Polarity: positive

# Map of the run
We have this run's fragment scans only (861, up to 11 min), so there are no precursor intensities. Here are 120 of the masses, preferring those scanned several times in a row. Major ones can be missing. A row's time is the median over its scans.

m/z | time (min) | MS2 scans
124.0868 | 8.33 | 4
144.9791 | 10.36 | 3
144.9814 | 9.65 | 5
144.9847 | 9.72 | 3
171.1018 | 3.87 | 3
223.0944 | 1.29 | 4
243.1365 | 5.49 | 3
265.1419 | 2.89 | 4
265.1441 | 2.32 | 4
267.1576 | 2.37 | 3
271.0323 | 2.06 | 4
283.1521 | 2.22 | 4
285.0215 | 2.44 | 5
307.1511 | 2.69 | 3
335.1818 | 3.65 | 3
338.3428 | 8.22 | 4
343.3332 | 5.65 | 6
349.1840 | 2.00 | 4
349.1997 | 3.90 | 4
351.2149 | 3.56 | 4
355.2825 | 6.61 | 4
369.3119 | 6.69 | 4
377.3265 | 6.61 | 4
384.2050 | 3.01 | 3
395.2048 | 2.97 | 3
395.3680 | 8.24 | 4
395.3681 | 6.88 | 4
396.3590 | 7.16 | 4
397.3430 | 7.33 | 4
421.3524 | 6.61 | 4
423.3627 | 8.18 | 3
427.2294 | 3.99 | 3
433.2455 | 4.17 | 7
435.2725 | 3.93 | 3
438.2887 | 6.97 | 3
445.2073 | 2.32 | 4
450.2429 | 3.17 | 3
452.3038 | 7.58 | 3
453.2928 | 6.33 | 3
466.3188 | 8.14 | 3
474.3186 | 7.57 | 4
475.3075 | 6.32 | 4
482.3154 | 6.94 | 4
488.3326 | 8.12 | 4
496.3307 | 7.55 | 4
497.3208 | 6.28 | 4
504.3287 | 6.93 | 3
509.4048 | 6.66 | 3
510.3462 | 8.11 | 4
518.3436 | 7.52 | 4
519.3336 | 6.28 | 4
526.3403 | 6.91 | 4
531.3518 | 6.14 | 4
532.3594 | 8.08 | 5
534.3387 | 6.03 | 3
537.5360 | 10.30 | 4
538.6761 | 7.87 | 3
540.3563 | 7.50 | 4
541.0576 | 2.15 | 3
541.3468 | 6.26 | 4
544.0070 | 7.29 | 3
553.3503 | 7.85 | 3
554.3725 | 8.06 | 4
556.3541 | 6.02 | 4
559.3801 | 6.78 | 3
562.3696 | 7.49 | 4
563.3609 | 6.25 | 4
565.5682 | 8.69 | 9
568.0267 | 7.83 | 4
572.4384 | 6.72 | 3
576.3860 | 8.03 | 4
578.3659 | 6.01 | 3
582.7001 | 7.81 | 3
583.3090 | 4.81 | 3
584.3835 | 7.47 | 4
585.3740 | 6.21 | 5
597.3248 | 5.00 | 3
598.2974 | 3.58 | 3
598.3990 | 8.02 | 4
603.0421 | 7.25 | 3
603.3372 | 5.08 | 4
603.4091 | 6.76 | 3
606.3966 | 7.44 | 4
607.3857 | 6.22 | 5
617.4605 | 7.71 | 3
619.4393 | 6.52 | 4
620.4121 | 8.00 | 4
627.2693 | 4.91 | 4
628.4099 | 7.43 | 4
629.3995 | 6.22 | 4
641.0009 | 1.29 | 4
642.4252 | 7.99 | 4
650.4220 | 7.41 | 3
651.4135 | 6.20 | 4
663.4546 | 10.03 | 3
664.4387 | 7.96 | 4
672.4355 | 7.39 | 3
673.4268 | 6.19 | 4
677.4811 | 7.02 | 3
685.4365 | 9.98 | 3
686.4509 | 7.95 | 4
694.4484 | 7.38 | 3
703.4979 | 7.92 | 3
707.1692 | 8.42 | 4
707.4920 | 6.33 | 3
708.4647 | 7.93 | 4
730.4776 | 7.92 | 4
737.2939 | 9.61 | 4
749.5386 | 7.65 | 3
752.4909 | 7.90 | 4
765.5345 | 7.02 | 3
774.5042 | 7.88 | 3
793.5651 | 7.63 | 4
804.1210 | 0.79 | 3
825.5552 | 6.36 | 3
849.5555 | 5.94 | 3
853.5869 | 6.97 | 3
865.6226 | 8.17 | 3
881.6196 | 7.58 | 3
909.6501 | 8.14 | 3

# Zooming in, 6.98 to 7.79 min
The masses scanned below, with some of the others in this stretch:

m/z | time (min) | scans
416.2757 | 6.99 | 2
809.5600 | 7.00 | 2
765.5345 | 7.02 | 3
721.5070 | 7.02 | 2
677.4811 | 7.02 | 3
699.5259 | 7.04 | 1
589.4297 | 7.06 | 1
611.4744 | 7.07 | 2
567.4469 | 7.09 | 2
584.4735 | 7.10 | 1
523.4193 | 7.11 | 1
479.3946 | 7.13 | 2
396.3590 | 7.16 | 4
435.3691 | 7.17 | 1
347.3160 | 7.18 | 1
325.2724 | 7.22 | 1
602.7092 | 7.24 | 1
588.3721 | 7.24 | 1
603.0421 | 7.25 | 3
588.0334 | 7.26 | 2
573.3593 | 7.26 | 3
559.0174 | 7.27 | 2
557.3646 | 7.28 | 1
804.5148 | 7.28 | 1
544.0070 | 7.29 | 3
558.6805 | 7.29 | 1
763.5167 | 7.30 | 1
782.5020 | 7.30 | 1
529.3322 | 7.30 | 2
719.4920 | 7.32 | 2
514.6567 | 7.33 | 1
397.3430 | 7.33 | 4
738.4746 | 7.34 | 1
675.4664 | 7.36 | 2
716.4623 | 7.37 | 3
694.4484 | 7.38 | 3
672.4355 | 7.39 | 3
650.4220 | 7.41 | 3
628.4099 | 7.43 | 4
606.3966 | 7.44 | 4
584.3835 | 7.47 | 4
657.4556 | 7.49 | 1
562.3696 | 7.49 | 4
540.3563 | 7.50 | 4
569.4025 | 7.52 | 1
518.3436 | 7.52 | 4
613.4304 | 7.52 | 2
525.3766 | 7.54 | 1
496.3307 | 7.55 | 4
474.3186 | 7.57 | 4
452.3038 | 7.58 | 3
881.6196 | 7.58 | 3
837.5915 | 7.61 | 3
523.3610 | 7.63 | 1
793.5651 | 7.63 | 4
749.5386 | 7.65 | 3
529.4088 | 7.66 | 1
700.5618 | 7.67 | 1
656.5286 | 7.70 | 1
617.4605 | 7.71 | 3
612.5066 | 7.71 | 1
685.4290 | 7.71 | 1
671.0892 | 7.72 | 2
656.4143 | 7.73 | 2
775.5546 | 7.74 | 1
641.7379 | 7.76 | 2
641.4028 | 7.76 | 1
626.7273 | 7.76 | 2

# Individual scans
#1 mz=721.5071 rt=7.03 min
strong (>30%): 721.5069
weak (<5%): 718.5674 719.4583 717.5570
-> Tentative composition C36H74NaO12+. Another ion of the same compound would help confirm this.

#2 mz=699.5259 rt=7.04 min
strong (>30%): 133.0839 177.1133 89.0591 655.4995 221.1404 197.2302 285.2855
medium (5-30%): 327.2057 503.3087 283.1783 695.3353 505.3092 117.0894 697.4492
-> Tentative composition C36H75O12+. A better scan would help confirm this.

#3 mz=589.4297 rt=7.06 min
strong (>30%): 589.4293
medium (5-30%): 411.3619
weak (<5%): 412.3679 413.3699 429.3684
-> Tentative composition C30H62NaO9+. Another ion of the same compound would help confirm this.

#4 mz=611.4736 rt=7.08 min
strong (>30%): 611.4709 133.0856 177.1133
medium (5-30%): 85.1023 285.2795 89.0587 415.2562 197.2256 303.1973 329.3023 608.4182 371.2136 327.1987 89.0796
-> Likely formula C32H66O10 ([M+H]+, ion C32H67O10+).

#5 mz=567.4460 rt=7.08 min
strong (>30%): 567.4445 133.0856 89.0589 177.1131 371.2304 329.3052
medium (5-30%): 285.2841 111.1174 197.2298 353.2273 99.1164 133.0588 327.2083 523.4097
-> Likely formula C30H62O9 ([M+H]+, ion C30H63O9+).

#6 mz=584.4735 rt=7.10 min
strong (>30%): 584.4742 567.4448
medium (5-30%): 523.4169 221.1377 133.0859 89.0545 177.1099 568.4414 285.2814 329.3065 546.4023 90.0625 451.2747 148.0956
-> Elutes with scan 5, and the two masses fit one molecule, C30H62O9, as [M+H]+ there and [M+NH4]+ here. The ion is then C30H66NO9+.
Peak formulas, by exact mass:
  584.4742: C30H66NO9+ (precursor)
  568.4414: C29H62NO9+
  567.4448: C30H63O9+
  221.1377: C10H21O5+
  133.0859: C6H13O3+
Possible structures for C30H62O9 [M+NH4]+ (probability):
  CCCCCCCCCCCCCCOCCOCCOCCOCCOCCOCCOCCOCCO (0.38)
  something else (0.62)

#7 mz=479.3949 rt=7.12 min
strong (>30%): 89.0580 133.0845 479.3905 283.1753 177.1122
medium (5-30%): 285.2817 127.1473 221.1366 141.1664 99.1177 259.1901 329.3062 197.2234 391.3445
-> Tentative composition C26H55O7+. A better scan would help confirm this.

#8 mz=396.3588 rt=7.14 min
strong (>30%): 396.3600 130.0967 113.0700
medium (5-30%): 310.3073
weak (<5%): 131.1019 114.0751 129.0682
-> Tentative composition C23H46N3O2+. A better scan would help confirm this.
Peak formulas, by exact mass:
  396.3600: C23H46N3O2+ (precursor)
  130.0967: C5H12N3O+
  113.0700: C5H9N2O+

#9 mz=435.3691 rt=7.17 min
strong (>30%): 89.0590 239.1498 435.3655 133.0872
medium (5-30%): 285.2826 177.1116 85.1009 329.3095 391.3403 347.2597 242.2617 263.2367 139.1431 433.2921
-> Ion formula C24H51O6+; adduct and structure open. A better scan would help confirm this.

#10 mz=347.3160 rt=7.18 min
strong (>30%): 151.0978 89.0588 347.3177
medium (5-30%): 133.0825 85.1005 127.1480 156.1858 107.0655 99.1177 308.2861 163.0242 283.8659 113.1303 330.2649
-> Ion formula C20H43O4+; adduct and structure open. A better scan would help confirm this.

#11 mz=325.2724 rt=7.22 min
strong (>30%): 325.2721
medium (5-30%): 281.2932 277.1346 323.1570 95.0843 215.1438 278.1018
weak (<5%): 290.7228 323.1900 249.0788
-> Tentative composition C18H38NaO3+. Another ion of the same compound would help confirm this.

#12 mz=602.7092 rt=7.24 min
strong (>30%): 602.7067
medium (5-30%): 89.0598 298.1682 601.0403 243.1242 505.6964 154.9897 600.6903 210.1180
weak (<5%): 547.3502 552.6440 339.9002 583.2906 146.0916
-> Fragments with one fitting formula: 146.0916 C5H12N3O2+, 89.0598 C4H9O2+. Often a marker: 89.0598 (polyethylene glycol unit); isomers are possible. Formula: undetermined. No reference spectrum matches.

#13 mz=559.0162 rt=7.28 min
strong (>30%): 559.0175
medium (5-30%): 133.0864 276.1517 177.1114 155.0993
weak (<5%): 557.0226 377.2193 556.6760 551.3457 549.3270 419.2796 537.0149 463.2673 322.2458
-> Fragments with one fitting formula: 133.0864 C6H13O3+. Often a marker: 133.0864 (polyethylene glycol unit); isomers are possible. Formula: undetermined. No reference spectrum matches.

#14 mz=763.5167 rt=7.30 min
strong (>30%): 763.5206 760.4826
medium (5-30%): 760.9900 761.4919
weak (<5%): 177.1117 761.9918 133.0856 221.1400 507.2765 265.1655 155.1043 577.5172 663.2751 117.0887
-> Tentative composition C38H76NaO13+. Another ion of the same compound would help confirm this.

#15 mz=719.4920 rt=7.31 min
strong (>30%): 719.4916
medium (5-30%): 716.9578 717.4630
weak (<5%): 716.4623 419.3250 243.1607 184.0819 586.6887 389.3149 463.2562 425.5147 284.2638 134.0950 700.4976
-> Tentative composition C36H72NaO12+. A better scan would help confirm this.

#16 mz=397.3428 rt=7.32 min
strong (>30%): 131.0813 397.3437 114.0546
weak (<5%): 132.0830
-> Likely formula C23H44N2O3 ([M+H]+, ion C23H45N2O3+).
Peak formulas, by exact mass:
  397.3437: C23H45N2O3+ (precursor)
  131.0813: C5H11N2O2+
  114.0546: C5H8NO2+
Possible structures for C23H44N2O3 [M+H]+ (probability):
  CCCCCCCCCCCCCCCCCC(=O)NCCN1CCOC1=O (in silico) (0.16)
  something else (0.84)

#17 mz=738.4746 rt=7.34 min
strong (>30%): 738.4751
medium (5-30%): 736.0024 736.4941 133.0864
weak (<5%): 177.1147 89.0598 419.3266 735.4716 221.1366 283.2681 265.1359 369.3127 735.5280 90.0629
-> Fragments with one fitting formula: 133.0864 C6H13O3+, 89.0598 C4H9O2+. Often a marker: 133.0864 (polyethylene glycol unit), 89.0598 (polyethylene glycol unit); isomers are possible. Formula: undetermined. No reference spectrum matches.

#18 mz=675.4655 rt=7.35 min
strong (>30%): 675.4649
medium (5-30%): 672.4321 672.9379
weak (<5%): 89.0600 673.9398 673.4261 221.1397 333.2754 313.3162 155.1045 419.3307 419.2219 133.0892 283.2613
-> Tentative composition C34H68NaO11+. A better scan would help confirm this.

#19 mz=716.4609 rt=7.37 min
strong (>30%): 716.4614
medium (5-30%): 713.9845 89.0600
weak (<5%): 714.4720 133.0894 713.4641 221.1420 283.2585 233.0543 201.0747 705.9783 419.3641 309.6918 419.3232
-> Tentative composition C34H70NO12S+. A better scan would help confirm this.

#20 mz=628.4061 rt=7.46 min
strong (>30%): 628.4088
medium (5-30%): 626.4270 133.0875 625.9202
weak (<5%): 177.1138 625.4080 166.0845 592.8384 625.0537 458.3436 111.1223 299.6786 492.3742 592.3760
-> Tentative composition C30H62NO10S+. A better scan would help confirm this.

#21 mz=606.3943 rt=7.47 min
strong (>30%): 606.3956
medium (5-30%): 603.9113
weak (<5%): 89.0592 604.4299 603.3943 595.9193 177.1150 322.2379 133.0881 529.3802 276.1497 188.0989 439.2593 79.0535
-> Fragments with one fitting formula: 89.0592 C4H9O2+, 79.0535 C6H7+. Often a marker: 89.0592 (polyethylene glycol unit); isomers are possible. Formula: undetermined. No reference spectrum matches.

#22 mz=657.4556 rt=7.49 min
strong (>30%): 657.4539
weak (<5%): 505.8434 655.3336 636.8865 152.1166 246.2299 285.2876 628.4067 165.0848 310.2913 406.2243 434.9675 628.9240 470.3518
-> Ion formula C34H66NaO10+; adduct and structure open. A better scan would help confirm this.

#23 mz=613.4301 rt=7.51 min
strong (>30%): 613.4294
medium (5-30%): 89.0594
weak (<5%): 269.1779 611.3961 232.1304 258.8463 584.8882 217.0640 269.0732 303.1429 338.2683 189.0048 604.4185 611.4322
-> Ion formula C32H62NaO9+; adduct and structure open. A better scan would help confirm this.

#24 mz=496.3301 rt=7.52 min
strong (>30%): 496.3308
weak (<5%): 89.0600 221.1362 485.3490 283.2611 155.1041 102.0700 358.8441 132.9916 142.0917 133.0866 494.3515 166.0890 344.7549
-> Fragments with one fitting formula: 89.0600 C4H9O2+. Often a marker: 89.0600 (polyethylene glycol unit); isomers are possible. Formula: undetermined. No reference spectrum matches.

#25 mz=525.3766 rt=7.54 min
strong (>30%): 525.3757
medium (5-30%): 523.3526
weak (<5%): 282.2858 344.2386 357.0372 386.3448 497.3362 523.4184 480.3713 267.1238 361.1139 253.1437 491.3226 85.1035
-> Ion formula C28H54NaO7+; adduct and structure open. A better scan would help confirm this.

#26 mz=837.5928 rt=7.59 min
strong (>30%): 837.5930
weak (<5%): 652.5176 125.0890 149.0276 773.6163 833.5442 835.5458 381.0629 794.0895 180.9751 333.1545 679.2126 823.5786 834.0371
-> Tentative composition C42H86NaO14+. Another ion of the same compound would help confirm this.

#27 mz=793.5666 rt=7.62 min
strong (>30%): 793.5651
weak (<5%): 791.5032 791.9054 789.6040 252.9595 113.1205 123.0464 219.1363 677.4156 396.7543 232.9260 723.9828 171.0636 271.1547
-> Tentative composition C40H82NaO13+. Another ion of the same compound would help confirm this.

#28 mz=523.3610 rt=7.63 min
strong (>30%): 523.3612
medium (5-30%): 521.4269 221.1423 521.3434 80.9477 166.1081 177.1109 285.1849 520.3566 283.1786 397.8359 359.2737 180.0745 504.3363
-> Tentative composition C28H52NaO7+. A better scan would help confirm this.

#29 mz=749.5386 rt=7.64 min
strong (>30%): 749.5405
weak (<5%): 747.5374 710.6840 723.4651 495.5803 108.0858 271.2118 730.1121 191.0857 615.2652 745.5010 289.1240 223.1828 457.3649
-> Tentative composition C38H78NaO12+. Another ion of the same compound would help confirm this.

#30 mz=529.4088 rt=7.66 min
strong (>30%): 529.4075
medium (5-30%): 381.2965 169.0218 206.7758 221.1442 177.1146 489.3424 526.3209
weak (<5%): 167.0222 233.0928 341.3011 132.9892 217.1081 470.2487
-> Tentative composition C28H58NaO7+. Another ion of the same compound would help confirm this.

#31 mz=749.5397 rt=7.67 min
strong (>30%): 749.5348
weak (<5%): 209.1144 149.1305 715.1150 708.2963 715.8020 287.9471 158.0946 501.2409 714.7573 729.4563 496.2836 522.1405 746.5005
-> Tentative composition C38H78NaO12+. Another ion of the same compound would help confirm this.

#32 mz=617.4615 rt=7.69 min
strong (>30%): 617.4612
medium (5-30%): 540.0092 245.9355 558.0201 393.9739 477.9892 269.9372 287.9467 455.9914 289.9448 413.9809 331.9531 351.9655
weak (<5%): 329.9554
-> Tentative composition C32H66NaO9+. Another ion of the same compound would help confirm this.

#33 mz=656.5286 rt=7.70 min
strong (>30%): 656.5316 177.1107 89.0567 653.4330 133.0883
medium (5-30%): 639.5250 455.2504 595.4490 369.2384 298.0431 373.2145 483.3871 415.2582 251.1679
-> Ion formula C34H74NO10+; adduct and structure open. A better scan would help confirm this.

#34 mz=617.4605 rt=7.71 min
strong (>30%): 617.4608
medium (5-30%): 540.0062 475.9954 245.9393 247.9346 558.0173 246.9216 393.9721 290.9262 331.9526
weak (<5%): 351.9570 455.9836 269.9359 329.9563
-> Tentative composition C32H66NaO9+. Another ion of the same compound would help confirm this.

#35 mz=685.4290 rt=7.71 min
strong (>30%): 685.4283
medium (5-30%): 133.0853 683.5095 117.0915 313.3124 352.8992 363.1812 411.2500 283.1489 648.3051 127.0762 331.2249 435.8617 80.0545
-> Fragments with one fitting formula: 117.0915 C6H13O2+. Formula: undetermined. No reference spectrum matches.

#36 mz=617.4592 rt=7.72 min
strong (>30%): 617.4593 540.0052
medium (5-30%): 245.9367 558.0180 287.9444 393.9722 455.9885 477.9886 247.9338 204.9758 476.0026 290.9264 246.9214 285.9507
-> Tentative composition C32H66NaO9+. Another ion of the same compound would help confirm this. Much of the strong signal is not assigned to this ion.

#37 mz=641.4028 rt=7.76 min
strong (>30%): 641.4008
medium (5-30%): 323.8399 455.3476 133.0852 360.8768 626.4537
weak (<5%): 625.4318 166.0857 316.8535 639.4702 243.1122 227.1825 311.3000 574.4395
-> Tentative composition C36H58NaO8+. A better scan would help confirm this.

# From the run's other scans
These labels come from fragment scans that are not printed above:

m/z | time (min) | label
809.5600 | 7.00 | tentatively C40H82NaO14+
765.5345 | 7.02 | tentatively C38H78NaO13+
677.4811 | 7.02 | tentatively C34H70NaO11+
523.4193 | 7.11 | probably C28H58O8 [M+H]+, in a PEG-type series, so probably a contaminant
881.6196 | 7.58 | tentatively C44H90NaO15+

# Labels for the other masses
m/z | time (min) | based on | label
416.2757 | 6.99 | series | likely a PEG-type polymer or detergent, one of a series 44.026 Da apart in neutral mass
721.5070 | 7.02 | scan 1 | tentatively C36H74NaO12+
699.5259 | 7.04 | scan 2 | tentatively C36H75O12+
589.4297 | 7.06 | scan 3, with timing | probably [M+Na]+ of the molecule that gives 567.4469 (C30H62O9), in a PEG-type series, so probably a contaminant
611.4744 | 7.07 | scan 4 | probably C32H66O10 [M+H]+, in a PEG-type series, so probably a contaminant
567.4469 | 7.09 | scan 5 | probably C30H62O9 [M+H]+, in a PEG-type series, so probably a contaminant
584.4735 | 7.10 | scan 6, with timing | probably [M+NH4]+ of the molecule that gives 567.4469 (C30H62O9), in a PEG-type series, so probably a contaminant
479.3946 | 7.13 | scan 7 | tentatively C26H55O7+, in a PEG-type series, so probably a contaminant
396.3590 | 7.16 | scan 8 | tentatively C23H46N3O2+
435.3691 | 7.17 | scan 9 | probably C24H51O6+, in a PEG-type series, so probably a contaminant
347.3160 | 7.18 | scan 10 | probably C20H43O4+
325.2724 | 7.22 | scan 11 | tentatively C18H38NaO3+
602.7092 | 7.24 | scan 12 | unknown
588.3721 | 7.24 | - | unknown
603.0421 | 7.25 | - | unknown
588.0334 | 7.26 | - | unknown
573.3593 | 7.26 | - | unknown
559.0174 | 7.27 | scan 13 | unknown
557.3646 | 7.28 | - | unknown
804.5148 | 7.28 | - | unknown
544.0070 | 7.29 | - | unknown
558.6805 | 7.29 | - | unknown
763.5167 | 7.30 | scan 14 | tentatively C38H76NaO13+
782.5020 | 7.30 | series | likely a PEG-type polymer or detergent, one of a series 44.026 Da apart in neutral mass
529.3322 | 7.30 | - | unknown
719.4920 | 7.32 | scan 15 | tentatively C36H72NaO12+
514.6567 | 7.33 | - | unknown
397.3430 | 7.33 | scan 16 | probably C23H44N2O3 [M+H]+
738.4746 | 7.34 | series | likely a PEG-type polymer or detergent, one of a series 44.026 Da apart in neutral mass
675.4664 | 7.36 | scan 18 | tentatively C34H68NaO11+
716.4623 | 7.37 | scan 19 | tentatively C34H70NO12S+, in a PEG-type series, so probably a contaminant
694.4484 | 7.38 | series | likely a PEG-type polymer or detergent, one of a series 44.026 Da apart in neutral mass
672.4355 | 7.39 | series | likely a PEG-type polymer or detergent, one of a series 44.026 Da apart in neutral mass
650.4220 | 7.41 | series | likely a PEG-type polymer or detergent, one of a series 44.026 Da apart in neutral mass
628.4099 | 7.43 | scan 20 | tentatively C30H62NO10S+, in a PEG-type series, so probably a contaminant
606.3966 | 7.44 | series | likely a PEG-type polymer or detergent, one of a series 44.026 Da apart in neutral mass
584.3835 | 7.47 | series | likely a PEG-type polymer or detergent, one of a series 44.026 Da apart in neutral mass
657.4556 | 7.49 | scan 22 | probably C34H66NaO10+
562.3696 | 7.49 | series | likely a PEG-type polymer or detergent, one of a series 44.026 Da apart in neutral mass
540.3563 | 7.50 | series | likely a PEG-type polymer or detergent, one of a series 44.026 Da apart in neutral mass
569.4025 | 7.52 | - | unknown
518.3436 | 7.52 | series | likely a PEG-type polymer or detergent, one of a series 44.026 Da apart in neutral mass
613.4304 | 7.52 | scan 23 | probably C32H62NaO9+
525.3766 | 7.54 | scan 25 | probably C28H54NaO7+
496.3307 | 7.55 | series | likely a PEG-type polymer or detergent, one of a series 44.026 Da apart in neutral mass
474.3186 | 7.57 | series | likely a PEG-type polymer or detergent, one of a series 44.026 Da apart in neutral mass
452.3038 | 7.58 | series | likely a PEG-type polymer or detergent, one of a series 44.026 Da apart in neutral mass
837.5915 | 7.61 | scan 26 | tentatively C42H86NaO14+
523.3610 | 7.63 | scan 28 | tentatively C28H52NaO7+
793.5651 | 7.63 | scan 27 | tentatively C40H82NaO13+
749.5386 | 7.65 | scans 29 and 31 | tentatively C38H78NaO12+
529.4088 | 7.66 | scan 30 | tentatively C28H58NaO7+
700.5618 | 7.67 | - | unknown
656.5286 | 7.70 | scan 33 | probably C34H74NO10+
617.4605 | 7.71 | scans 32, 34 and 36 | tentatively C32H66NaO9+
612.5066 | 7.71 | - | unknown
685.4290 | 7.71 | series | likely a PEG-type polymer or detergent, one of a series 44.026 Da apart in neutral mass
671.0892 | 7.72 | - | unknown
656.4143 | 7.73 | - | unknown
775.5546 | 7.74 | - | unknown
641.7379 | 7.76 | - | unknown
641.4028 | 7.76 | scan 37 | tentatively C36H58NaO8+, in a PEG-type series, so probably a contaminant
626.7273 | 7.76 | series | likely a PEG-type polymer or detergent, one of a series 44.026 Da apart in neutral mass

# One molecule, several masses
- At 7.09 min, 3 masses probably come from one molecule, C30H62O9, in a PEG-type series, so probably a contaminant: 567.4469 [M+H]+, 589.4297 [M+Na]+ and 584.4735 [M+NH4]+.